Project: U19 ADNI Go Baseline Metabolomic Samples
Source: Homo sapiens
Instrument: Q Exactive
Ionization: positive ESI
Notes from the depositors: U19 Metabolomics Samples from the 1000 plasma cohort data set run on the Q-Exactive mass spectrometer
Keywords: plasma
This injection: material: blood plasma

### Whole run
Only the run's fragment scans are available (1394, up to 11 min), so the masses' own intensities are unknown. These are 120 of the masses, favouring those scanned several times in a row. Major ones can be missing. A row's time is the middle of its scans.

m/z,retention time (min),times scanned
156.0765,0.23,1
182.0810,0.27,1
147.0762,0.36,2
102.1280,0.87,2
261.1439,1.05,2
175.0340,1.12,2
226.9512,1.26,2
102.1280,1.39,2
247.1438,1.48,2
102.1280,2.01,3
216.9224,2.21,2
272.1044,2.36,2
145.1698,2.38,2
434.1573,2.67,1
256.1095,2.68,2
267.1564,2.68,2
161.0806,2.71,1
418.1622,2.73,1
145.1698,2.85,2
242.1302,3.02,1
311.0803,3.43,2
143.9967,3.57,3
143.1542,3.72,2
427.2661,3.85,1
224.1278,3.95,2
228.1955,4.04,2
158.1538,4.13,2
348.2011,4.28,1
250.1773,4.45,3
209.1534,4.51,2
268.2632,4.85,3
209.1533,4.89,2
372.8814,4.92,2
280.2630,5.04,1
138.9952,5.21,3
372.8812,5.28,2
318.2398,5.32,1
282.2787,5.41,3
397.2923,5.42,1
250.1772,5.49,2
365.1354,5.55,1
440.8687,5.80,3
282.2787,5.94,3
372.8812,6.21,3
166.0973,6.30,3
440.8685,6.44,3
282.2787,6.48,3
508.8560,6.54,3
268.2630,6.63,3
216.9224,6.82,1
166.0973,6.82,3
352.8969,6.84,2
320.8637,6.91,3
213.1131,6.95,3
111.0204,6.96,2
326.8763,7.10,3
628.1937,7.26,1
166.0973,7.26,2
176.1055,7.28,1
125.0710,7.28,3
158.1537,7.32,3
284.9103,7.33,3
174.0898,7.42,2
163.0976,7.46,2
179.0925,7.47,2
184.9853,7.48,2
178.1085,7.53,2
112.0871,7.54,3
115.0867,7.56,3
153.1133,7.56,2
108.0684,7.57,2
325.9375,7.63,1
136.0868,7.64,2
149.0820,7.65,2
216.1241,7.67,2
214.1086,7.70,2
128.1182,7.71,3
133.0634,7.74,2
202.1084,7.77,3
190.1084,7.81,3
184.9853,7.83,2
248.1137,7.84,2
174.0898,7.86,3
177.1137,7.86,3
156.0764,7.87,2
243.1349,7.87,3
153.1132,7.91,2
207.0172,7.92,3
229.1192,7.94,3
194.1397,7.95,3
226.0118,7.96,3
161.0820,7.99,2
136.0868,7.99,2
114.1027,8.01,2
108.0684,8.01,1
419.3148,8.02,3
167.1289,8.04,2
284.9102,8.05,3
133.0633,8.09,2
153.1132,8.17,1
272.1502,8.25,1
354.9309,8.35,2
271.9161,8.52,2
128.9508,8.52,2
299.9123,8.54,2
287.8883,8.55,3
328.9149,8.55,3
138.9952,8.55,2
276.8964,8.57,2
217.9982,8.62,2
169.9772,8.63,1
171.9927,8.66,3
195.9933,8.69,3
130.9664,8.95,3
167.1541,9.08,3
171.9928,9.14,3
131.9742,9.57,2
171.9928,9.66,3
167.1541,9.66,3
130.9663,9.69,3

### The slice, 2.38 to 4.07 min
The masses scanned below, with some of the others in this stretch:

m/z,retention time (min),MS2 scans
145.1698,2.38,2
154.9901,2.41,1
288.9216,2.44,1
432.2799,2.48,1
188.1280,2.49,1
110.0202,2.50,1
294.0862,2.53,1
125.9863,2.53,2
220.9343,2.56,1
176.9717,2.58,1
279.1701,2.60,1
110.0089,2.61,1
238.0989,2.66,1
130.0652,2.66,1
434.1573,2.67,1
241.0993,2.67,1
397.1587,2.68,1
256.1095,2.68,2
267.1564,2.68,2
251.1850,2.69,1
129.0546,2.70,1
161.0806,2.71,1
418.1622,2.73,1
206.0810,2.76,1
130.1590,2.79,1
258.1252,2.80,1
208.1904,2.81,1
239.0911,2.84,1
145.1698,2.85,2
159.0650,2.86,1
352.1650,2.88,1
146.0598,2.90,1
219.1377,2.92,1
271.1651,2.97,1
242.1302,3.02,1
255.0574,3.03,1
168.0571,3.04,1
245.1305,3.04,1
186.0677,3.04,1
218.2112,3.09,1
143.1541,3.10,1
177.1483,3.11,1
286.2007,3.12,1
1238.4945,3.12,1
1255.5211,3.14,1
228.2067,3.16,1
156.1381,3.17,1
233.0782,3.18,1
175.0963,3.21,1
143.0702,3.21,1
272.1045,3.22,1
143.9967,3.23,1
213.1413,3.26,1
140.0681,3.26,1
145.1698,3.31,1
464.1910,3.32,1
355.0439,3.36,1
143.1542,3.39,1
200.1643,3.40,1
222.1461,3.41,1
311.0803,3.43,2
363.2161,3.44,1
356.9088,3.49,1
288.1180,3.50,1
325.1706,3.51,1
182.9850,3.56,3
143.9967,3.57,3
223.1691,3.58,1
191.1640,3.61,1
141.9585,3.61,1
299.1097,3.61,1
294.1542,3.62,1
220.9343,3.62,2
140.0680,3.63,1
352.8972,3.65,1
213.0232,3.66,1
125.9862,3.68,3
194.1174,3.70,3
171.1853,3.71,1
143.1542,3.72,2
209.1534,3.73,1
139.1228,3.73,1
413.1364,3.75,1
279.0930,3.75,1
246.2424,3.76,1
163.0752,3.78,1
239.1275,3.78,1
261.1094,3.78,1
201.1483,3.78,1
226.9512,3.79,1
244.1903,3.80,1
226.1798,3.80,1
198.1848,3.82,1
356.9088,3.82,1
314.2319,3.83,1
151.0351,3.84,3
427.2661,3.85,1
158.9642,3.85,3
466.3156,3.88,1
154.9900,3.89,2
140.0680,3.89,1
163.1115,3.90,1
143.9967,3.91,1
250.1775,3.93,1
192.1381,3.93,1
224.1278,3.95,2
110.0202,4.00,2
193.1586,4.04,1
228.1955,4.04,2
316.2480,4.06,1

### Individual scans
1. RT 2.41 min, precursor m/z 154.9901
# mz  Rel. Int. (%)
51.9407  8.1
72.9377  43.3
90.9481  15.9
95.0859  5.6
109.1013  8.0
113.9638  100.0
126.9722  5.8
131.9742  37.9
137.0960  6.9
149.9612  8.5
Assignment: Likely inorganic or metal-containing ion.

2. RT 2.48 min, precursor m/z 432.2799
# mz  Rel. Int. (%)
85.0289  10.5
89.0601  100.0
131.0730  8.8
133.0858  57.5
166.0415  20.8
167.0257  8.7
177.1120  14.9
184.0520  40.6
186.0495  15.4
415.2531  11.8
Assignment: Likely Nonaethylene glycol, OCCOCCOCCOCCOCCOCCOCCOCCOCCO (C18H38O10, [M+NH4]+). Likely class: Organooxygen compounds. This scan alone may not settle the call.
Annotated peaks: m/z 85.0289 C4H5O2+; m/z 89.0601 C4H9O2+ (*CCOCCO); m/z 133.0858 C6H13O3+ (*CCOCCOCCO); m/z 177.1120 C8H17O4+ (*CCOCCOCCOCCO); m/z 415.2531 C18H39O10+ loss of NH3
Ranked candidates for C18H38O10 [M+NH4]+: Nonaethylene glycol, OCCOCCOCCOCCOCCOCCOCCOCCOCCO: 72%; not listed: 28%

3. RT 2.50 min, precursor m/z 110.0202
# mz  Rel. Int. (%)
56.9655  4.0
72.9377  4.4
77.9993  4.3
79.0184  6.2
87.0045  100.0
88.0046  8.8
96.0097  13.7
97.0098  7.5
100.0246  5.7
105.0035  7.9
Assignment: Likely inorganic or metal-containing ion.

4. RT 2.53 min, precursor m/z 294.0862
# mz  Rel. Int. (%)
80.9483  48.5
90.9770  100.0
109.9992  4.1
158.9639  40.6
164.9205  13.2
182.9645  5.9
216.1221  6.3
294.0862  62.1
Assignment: The ion is C13H18ClNNaO3+. This ion alone may not settle the call. Some main peaks are unassigned, so the spectrum may be mixed.

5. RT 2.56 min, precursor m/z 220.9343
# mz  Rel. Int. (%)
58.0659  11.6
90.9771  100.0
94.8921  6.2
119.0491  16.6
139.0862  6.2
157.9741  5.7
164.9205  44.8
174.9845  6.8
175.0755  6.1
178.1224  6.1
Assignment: Likely inorganic or metal-containing ion. This scan alone may not settle the call.

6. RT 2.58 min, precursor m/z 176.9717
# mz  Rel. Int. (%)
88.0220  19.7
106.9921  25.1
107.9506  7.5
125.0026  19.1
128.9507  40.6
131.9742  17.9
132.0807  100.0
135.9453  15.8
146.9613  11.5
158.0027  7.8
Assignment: Likely iron adduct ion: FeC3H7NO4+.

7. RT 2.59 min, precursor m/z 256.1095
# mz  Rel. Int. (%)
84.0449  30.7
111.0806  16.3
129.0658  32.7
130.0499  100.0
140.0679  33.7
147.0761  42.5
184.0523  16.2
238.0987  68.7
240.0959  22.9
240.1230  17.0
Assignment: The ion is C13H19ClNO2+. This scan alone may not settle the call. Some main peaks are unassigned, so the spectrum may be mixed.

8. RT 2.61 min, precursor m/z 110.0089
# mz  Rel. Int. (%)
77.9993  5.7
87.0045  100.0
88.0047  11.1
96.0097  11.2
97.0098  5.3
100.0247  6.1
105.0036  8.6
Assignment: Likely magnesium adduct ion: MgC3H4NO2+.

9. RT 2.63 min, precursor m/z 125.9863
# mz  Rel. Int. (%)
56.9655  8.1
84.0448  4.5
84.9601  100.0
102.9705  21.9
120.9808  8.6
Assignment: Likely calcium adduct ion: CaC3H4NO2+.

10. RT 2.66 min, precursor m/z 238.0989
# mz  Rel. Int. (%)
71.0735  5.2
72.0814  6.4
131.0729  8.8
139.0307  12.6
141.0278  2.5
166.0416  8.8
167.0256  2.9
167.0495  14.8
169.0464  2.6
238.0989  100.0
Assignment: Tentatively Radafaxine, CC1NC(C)(C)COC1(O)c1cccc(Cl)c1 (C13H18ClNO2, [M+H-H2O]+). Likely class: Oxazinanes.
Annotated peaks: m/z 72.0814 C4H10N+ loss of C9H7ClO; m/z 131.0729 C9H9N+•; m/z 139.0307 C8H8Cl+ loss of C5H9NO; m/z 166.0416 C9H9ClN+ loss of C4H8O; m/z 167.0256 C9H8ClO+ loss of C4H9N; m/z 167.0495 C9H10ClN+•; m/z 238.0989 precursor
Ranked candidates for C13H18ClNO2 [M+H-H2O]+: Radafaxine, CC1NC(C)(C)COC1(O)c1cccc(Cl)c1: 67%; hydroxybupropion, CC(NC(C)(C)CO)C(=O)c1cccc(Cl)c1: 23%; not listed: 10%

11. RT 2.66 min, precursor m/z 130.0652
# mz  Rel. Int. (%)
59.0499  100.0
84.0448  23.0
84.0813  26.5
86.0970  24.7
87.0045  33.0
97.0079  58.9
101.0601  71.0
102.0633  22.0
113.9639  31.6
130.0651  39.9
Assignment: Ion formula probably C9H8N+. The call may need more than this one scan. Some main peaks are unassigned, so the spectrum may be mixed.

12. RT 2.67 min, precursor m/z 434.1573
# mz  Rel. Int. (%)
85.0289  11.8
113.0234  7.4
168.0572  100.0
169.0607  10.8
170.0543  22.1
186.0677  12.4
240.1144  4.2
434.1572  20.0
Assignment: Ion formula probably C19H29ClNO8+.
Annotated peaks: m/z 85.0289 C4H5O2+; m/z 113.0234 C5H5O3+; m/z 168.0572 C9H11ClN+; m/z 186.0677 C9H13ClNO+; m/z 240.1144 C13H19ClNO+ loss of C6H10O7; m/z 434.1572 precursor

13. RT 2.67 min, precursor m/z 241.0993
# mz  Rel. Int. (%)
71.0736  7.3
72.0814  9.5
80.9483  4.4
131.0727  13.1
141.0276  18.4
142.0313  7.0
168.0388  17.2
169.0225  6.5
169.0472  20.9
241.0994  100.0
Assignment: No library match. Formula: undetermined.

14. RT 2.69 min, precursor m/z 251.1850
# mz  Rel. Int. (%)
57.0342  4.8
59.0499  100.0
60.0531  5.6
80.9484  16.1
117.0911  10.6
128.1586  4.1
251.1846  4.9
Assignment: Tentatively Tetrapropylene glycol, CC(O)COC(C)COC(C)COC(C)CO (C12H26O5, [M+H]+). Likely class: Organooxygen compounds.
Annotated peaks: m/z 57.0342 C3H5O+; m/z 59.0499 C3H7O+ loss of C9H20O4; m/z 117.0911 C6H13O2+ loss of C6H14O3; m/z 251.1846 precursor
Ranked candidates for C12H26O5 [M+H]+: Tetrapropylene glycol, CC(O)COC(C)COC(C)COC(C)CO: 51%; CC(O)COC(C)COCC(C)OCC(C)O: 5%; 1-[2-[2-(2-hydroxypropoxy)propoxy]propoxy]propan-2-ol, CC(O)COCC(C)OCC(C)OCC(C)O: 5%; CC(O)COCC(C)OC(C)COCC(C)O: 5%; not listed: 34%

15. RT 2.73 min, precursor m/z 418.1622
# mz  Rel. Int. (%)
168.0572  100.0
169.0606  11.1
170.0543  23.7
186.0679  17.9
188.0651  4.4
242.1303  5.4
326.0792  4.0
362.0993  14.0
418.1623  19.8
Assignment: [M+H]+ of C19H28ClNO7; probably CC(NC(C)(C)C)C(OC1OC(C(=O)O)C(O)C(O)C1O)c1cccc(Cl)c1 or a near isomer. Likely class: Organooxygen compounds.
Annotated peaks: m/z 168.0572 C9H11ClN+; m/z 186.0679 C9H13ClNO+; m/z 242.1303 C13H21ClNO+ loss of C6H8O6; m/z 362.0993 C15H21ClNO7+ loss of C4H8; m/z 418.1623 precursor

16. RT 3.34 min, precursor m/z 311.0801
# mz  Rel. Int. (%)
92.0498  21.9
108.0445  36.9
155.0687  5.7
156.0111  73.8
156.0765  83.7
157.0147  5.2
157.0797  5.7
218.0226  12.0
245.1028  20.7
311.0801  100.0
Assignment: Putatively Sulfadimethoxine (C12H14N4O4S, [M+H]+): COc1cc(NS(=O)(=O)c2ccc(N)cc2)nc(OC)n1 The isomer Sulfadoxine (COc1ncnc(NS(=O)(=O)c2ccc(N)cc2)c1OC) fits about as well. Belongs to Benzenoids > Benzene and substituted derivatives.
Annotated peaks: m/z 92.0498 C6H6N+; m/z 108.0445 C6H6NO+; m/z 156.0111 C6H6NO2S+ loss of C6H9N3O2; m/z 156.0765 C6H10N3O2+ loss of C6H5NO2S; m/z 218.0226 C6H8N3O4S+ loss of C6H7N; m/z 245.1028 C12H13N4O2+ loss of H2O2S; m/z 311.0801 precursor

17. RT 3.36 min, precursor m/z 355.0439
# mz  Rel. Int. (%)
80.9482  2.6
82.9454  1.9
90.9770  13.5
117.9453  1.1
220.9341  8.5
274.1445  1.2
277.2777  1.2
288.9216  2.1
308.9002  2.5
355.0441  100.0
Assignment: Comes out with scan 16, and the two masses fit one molecule, C12H14N4O4S, as [M+H]+ there and [M+2Na-H]+ here. Going by this scan only: Likely inorganic or metal-containing ion.

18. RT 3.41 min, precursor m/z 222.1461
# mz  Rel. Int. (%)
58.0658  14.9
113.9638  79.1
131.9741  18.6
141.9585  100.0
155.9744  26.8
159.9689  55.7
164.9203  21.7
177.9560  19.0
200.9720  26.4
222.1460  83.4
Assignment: The ion is C11H21NNaO2+. This ion alone may not settle the call. Some main peaks are unassigned, so the spectrum may be mixed.

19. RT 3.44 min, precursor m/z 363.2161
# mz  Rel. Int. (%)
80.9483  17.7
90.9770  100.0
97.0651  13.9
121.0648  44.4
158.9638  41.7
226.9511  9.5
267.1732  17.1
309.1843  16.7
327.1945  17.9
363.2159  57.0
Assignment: Tentatively Hydrocortisone, CC12CCC(=O)C=C1CCC1C2C(O)CC2(C)C1CCC2(O)C(=O)CO (C21H30O5, [M+H]+).

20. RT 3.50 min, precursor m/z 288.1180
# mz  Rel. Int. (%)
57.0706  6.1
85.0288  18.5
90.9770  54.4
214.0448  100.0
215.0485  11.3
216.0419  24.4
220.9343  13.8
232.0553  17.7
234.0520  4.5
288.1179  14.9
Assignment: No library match. Formula: undetermined. Losses from the precursor: C4H8 to 232.0553. Small ions: 85.0288 C4H5O2+.

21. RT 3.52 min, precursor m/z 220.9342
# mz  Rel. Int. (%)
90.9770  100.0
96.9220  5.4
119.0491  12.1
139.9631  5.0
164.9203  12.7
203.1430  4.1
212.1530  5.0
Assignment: Likely inorganic or metal-containing ion. This scan alone may not settle the call.

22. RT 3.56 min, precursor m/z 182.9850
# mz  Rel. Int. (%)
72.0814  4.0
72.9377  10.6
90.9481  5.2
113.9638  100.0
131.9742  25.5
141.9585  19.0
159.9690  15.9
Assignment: Likely inorganic or metal-containing ion.

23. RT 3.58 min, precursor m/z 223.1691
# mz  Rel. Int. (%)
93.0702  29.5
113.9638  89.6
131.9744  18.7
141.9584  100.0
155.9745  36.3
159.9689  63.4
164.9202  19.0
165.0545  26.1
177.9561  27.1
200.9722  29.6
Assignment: Ion C14H23O2+, likely [M+H]+ of C14H22O2; structure open. Some main peaks are unassigned, so the spectrum may be mixed.

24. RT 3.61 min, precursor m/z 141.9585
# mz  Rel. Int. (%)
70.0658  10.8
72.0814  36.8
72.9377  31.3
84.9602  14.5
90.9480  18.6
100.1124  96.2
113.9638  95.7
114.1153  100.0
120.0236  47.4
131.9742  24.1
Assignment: Likely inorganic or metal-containing ion.

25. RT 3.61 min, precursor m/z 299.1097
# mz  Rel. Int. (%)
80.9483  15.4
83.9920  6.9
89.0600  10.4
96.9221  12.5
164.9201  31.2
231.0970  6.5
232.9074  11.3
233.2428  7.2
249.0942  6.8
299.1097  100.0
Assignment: The ion is C12H20NaO7+. This ion alone may not settle the call.

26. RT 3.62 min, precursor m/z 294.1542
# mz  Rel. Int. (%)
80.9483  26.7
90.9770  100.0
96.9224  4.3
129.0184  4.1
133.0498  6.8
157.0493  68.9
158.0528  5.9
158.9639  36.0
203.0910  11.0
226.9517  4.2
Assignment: The ion is C12H24NO7+. Some main peaks are unassigned, so the spectrum may be mixed.

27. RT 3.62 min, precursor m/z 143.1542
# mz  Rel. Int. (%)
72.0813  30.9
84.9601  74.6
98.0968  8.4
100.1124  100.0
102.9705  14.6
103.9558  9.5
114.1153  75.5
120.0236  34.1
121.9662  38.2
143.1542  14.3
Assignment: Ion C8H19N2+, likely [M+H]+ of C8H18N2; structure open.
Annotated peaks: m/z 72.0813 C4H10N+ loss of C4H9N; m/z 98.0968 C6H12N+ loss of C2H7N; m/z 100.1124 C6H14N+ loss of C2H5N; m/z 143.1542 precursor

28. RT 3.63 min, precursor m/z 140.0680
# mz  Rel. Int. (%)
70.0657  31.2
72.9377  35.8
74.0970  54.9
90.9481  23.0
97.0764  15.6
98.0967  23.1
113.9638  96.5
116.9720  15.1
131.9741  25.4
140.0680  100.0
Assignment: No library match. Formula: undetermined.

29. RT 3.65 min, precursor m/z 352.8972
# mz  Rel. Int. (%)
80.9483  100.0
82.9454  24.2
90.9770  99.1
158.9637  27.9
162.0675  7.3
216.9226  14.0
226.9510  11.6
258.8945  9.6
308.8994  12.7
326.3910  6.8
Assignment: Likely inorganic or metal-containing ion.

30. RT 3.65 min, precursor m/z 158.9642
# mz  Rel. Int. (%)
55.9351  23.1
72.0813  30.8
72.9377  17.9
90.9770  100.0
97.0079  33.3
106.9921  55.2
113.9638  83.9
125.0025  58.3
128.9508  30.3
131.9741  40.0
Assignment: Likely salt cluster ion. This scan alone may not settle the call.

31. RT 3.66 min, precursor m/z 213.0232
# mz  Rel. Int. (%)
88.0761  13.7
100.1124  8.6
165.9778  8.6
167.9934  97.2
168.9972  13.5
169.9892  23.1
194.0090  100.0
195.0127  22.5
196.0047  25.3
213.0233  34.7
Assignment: Tentatively 2-(1,3-benzothiazol-2-ylsulfanyl)ethanol, OCCSc1nc2ccccc2s1 (C9H9NOS2, [M+H]+). The selected precursor is its M+1 isotope peak.

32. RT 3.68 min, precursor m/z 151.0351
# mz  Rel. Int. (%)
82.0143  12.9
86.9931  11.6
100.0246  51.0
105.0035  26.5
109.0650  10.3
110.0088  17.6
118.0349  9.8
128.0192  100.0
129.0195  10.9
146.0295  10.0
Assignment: Likely magnesium adduct ion: MgC5H7N2O2+.

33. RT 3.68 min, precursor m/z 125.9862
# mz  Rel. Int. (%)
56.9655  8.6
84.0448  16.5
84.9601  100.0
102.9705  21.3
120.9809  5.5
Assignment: Likely calcium adduct ion: CaC3H4NO2+.

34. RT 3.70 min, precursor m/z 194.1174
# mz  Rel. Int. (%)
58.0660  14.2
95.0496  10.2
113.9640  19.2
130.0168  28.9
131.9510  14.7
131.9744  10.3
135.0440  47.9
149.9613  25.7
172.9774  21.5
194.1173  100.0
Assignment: Ion formula probably C11H16NO2+. This scan alone may not settle the call.

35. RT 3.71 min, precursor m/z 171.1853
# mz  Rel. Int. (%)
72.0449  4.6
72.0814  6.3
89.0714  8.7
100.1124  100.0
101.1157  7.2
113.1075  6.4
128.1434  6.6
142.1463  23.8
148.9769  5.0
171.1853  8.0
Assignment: Ion C10H23N2+, likely [M+H]+ of C10H22N2; structure open.
Annotated peaks: m/z 72.0814 C4H10N+ loss of C6H13N; m/z 100.1124 C6H14N+ loss of C4H9N; m/z 113.1075 C6H13N2+ loss of C4H10; m/z 128.1434 C8H18N+ loss of C2H5N; m/z 171.1853 precursor
Ranked candidates for C10H22N2 [M+H]+: N,N,N',N'-tetraethylethene-1,2-diamine, CCN(C=CN(CC)CC)CC: 17%; not listed: 83%

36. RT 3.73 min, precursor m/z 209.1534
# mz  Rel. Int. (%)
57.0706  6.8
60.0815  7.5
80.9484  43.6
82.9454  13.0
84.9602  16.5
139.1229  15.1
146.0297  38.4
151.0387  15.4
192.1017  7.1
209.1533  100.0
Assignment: The ion is C13H21O2+. This scan alone may not settle the call. Some main peaks are unassigned, so the spectrum may be mixed.

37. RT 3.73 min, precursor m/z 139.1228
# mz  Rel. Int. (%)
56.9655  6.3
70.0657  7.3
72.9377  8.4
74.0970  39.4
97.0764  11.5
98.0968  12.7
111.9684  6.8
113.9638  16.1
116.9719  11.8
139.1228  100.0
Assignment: Ion formula probably C8H15N2+. The call may need more than this one scan.
Annotated peaks: m/z 70.0657 C4H8N+ loss of C4H7N; m/z 74.0970 C4H12N+ loss of C4H3N; m/z 97.0764 C5H9N2+ loss of C3H6; m/z 98.0968 C6H12N+ loss of C2H3N; m/z 139.1228 precursor

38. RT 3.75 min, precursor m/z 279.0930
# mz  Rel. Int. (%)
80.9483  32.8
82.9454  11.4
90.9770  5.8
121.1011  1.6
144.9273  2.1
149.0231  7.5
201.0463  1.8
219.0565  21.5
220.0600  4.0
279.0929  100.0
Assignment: The ion is C18H16OP+. This scan alone may not settle the call.

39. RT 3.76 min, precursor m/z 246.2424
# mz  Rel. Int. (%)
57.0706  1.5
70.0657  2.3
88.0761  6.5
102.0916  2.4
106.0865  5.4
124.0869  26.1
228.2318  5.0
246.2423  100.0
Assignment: The ion is C14H32NO2+.

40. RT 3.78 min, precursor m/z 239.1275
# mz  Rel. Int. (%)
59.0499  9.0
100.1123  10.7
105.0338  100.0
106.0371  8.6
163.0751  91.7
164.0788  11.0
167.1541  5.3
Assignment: Ion C13H19O4+, likely [M+H]+ of C13H18O4; structure open. Likely class: Benzene and substituted derivatives. This scan alone may not settle the call.
Annotated peaks: m/z 59.0499 C3H7O+ loss of C10H12O3; m/z 105.0338 C7H5O+ loss of C6H14O3; m/z 163.0751 C10H11O2+ loss of C3H8O2
Ranked candidates for C13H18O4 [M+H]+: 1-(1-hydroxypropan-2-yloxy)propan-2-yl benzoate, CC(CO)OCC(C)OC(=O)c1ccccc1: 4%; 3-(3-hydroxypropoxy)propyl benzoate, O=C(OCCCOCCCO)c1ccccc1: 3%; 1-(2-hydroxypropoxy)propan-2-yl benzoate, CC(O)COCC(C)OC(=O)c1ccccc1: 3%; not listed: 90%

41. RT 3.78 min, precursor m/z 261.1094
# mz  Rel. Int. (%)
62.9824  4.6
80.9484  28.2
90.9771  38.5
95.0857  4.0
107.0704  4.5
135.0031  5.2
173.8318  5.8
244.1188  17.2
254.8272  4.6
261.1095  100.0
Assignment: Comes out with scan 40, and together they fit one molecule, C13H18O4, as [M+H]+ there and [M+Na]+ here. The ion is then C13H18NaO4+.

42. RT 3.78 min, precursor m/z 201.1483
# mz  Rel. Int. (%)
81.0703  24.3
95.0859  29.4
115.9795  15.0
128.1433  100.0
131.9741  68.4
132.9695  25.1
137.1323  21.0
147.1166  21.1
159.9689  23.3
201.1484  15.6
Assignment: Ion C11H21O3+, likely [M+H]+ of C11H20O3; structure open. Some main peaks are unassigned, so the spectrum may be mixed.

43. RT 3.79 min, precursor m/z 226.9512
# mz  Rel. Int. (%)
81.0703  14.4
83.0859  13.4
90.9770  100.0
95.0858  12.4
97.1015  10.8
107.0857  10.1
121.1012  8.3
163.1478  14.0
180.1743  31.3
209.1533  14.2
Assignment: Likely salt cluster ion. This scan alone may not settle the call.

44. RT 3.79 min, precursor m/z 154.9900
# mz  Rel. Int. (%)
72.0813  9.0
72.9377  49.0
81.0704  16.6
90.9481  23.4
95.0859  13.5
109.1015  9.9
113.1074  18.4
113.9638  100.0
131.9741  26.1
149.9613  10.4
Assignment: Likely iron adduct ion: FeC4H7N2O+.

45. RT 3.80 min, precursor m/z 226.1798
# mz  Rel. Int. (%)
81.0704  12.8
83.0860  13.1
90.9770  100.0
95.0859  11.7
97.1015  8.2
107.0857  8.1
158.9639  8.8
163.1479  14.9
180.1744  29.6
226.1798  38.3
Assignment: Ion formula probably C13H24NO2+.

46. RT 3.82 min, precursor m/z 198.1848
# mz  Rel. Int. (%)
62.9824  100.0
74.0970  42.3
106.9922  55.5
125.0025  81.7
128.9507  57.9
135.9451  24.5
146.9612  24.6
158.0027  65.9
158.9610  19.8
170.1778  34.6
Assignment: The ion is C12H24NO+. This scan alone may not settle the call. Some main peaks are unassigned, so the spectrum may be mixed.

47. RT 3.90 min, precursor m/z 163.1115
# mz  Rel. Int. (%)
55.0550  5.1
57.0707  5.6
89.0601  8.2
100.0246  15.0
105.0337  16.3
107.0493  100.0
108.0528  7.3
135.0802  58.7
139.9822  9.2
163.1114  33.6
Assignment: The ion is C11H15O+. This scan alone may not settle the call.
Annotated peaks: m/z 55.0550 C4H7+ loss of C7H8O; m/z 57.0707 C4H9+ loss of C7H6O; m/z 105.0337 C7H5O+ loss of C4H10; m/z 107.0493 C7H7O+ loss of C4H8; m/z 135.0802 C9H11O+ loss of C2H4; m/z 163.1114 precursor

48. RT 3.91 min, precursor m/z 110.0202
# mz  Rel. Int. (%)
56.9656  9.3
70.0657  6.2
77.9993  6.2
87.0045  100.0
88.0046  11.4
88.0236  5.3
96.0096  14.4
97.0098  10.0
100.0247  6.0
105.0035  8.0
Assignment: Likely inorganic or metal-containing ion.

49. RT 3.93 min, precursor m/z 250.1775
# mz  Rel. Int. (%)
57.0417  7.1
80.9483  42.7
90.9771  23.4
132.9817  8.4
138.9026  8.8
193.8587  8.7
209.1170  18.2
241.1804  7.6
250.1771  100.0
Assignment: The ion is C13H25NNaO2+. This ion alone may not settle the call.

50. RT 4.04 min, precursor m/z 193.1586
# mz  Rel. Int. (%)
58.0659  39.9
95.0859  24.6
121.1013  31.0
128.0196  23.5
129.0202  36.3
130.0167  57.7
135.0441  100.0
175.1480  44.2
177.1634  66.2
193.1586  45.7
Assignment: The ion is C13H21O+. Some main peaks are unassigned, so the spectrum may be mixed.

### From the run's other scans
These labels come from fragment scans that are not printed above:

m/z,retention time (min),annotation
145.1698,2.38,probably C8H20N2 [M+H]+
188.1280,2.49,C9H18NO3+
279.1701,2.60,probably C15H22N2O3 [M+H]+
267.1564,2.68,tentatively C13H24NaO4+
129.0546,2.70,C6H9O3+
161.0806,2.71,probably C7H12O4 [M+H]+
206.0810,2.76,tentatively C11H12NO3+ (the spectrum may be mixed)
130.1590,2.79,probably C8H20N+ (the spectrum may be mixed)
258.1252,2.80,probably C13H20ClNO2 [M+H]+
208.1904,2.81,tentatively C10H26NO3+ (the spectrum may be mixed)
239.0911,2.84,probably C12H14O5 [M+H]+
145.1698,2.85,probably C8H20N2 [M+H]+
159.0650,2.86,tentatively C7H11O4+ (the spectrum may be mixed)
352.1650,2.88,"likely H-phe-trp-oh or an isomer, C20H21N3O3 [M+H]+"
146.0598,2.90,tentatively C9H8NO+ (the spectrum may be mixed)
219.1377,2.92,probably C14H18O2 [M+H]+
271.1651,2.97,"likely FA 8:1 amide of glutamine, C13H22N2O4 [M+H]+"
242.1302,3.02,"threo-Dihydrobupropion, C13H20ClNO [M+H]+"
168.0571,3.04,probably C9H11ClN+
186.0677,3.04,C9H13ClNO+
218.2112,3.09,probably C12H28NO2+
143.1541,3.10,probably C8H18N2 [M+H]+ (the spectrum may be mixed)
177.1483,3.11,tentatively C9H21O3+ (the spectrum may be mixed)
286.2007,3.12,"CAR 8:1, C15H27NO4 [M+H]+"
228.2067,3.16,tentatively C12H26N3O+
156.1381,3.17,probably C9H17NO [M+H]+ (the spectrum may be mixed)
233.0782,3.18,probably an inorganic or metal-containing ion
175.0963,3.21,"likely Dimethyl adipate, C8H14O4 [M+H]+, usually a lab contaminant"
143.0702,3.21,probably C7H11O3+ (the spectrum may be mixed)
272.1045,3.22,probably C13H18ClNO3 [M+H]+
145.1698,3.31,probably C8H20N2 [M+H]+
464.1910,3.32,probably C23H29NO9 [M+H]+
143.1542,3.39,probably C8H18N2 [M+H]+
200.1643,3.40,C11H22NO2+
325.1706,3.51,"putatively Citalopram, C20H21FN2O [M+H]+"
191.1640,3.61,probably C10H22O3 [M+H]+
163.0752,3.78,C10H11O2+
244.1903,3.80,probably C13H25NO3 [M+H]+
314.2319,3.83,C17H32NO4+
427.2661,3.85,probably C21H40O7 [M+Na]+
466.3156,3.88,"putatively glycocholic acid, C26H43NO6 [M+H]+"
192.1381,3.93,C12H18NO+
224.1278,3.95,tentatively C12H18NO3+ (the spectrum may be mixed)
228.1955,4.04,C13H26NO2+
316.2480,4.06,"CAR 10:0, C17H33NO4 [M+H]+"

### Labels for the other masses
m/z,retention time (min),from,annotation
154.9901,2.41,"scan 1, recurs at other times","probably an inorganic or metal-containing ion (perhaps background, or a peak's tail)"
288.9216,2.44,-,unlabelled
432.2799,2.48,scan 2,"likely Nonaethylene glycol, C18H38O10 [M+NH4]+, usually a lab contaminant"
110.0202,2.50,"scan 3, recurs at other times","probably an inorganic or metal-containing ion (perhaps background, or a peak's tail)"
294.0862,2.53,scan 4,probably C13H18ClNNaO3+ (the spectrum may be mixed)
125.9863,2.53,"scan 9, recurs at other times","probably a calcium adduct ion (perhaps background, or a peak's tail)"
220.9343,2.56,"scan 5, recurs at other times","probably an inorganic or metal-containing ion (perhaps background, or a peak's tail)"
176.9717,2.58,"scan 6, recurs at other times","probably an iron adduct ion (perhaps background, or a peak's tail)"
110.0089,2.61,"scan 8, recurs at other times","probably a magnesium adduct ion (perhaps background, or a peak's tail)"
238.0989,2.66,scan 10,"tentatively Radafaxine, C13H18ClNO2 [M+H-H2O]+"
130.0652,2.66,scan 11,tentatively C9H8N+ (the spectrum may be mixed)
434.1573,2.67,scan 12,tentatively C19H29ClNO8+
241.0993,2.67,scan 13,unlabelled
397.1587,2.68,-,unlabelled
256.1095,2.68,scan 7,probably C13H19ClNO2+ (the spectrum may be mixed)
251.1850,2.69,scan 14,"tentatively Tetrapropylene glycol, C12H26O5 [M+H]+, usually a lab contaminant"
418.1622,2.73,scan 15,"likely CC(NC(C)(C)C)C(OC1OC(C(=O)O)C(O)C(O)C1O)c1cccc(Cl)c1 or an isomer, C19H28ClNO7 [M+H]+"
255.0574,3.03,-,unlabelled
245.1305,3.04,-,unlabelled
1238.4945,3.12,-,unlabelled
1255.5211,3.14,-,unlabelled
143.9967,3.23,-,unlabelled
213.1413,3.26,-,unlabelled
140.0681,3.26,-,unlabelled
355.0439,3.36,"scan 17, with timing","probably [M+2Na-H]+ of the molecule that gives 311.0803 (putatively Sulfadimethoxine or an isomer), often an added standard"
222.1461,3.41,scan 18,probably C11H21NNaO2+ (the spectrum may be mixed)
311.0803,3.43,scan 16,"putatively Sulfadimethoxine or an isomer, C12H14N4O4S [M+H]+, often an added standard"
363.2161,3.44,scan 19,"tentatively Hydrocortisone, C21H30O5 [M+H]+"
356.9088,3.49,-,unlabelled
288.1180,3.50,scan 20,unlabelled
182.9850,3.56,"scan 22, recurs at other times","probably an inorganic or metal-containing ion (perhaps background, or a peak's tail)"
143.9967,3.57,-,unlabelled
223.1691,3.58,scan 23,probably C14H22O2 [M+H]+ (the spectrum may be mixed)
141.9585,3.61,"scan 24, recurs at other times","probably an inorganic or metal-containing ion (perhaps background, or a peak's tail)"
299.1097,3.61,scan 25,probably C12H20NaO7+
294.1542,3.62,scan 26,probably C12H24NO7+ (the spectrum may be mixed)
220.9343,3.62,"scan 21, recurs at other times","probably an inorganic or metal-containing ion (perhaps background, or a peak's tail)"
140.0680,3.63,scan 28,unlabelled
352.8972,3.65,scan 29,probably an inorganic or metal-containing ion
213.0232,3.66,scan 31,perhaps an isotope peak of C9H10NOS2+
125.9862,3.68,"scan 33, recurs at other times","probably a calcium adduct ion (perhaps background, or a peak's tail)"
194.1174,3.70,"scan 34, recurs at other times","tentatively C11H16NO2+ (perhaps background, or a peak's tail)"
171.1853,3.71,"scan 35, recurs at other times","probably C10H22N2 [M+H]+ (perhaps background, or a peak's tail)"
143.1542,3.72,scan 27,probably C8H18N2 [M+H]+
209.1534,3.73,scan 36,probably C13H21O2+ (the spectrum may be mixed)
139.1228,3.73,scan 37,tentatively C8H15N2+
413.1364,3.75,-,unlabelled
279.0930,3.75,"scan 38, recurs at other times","probably C18H16OP+ (perhaps background, or a peak's tail)"
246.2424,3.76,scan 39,probably C14H32NO2+
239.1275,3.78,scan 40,probably C13H18O4 [M+H]+
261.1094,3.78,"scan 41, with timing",probably [M+Na]+ of the molecule that gives 239.1275 (C13H18O4)
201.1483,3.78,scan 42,probably C11H20O3 [M+H]+ (the spectrum may be mixed)
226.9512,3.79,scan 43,probably a salt cluster ion
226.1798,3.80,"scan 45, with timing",probably [M+H-H2O]+ of the molecule that gives 244.1903 (C13H25NO3)
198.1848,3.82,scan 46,probably C12H24NO+ (the spectrum may be mixed)
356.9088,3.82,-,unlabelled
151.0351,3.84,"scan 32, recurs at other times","probably a magnesium adduct ion (perhaps background, or a peak's tail)"
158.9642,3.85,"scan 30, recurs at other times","probably a salt cluster ion (perhaps background, or a peak's tail)"
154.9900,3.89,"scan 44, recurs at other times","probably an iron adduct ion (perhaps background, or a peak's tail)"
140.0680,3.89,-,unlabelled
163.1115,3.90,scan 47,probably C11H15O+
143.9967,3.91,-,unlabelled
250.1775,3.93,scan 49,probably C13H25NNaO2+
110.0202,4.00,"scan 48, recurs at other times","probably an inorganic or metal-containing ion (perhaps background, or a peak's tail)"
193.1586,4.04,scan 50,probably C13H21O+ (the spectrum may be mixed)

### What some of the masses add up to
- At 3.43 min, 2 masses probably come from one molecule, putatively Sulfadimethoxine or an isomer (C12H14N4O4S), often an added standard: 311.0803 [M+H]+ and 355.0439 [M+2Na-H]+.
- At 3.78 min, 2 masses probably come from one molecule, C13H18O4: 239.1275 [M+H]+ and 261.1094 [M+Na]+.
- At 3.80 min, 2 masses probably come from one molecule, C13H25NO3: 244.1903 [M+H]+ and 226.1798 [M+H-H2O]+.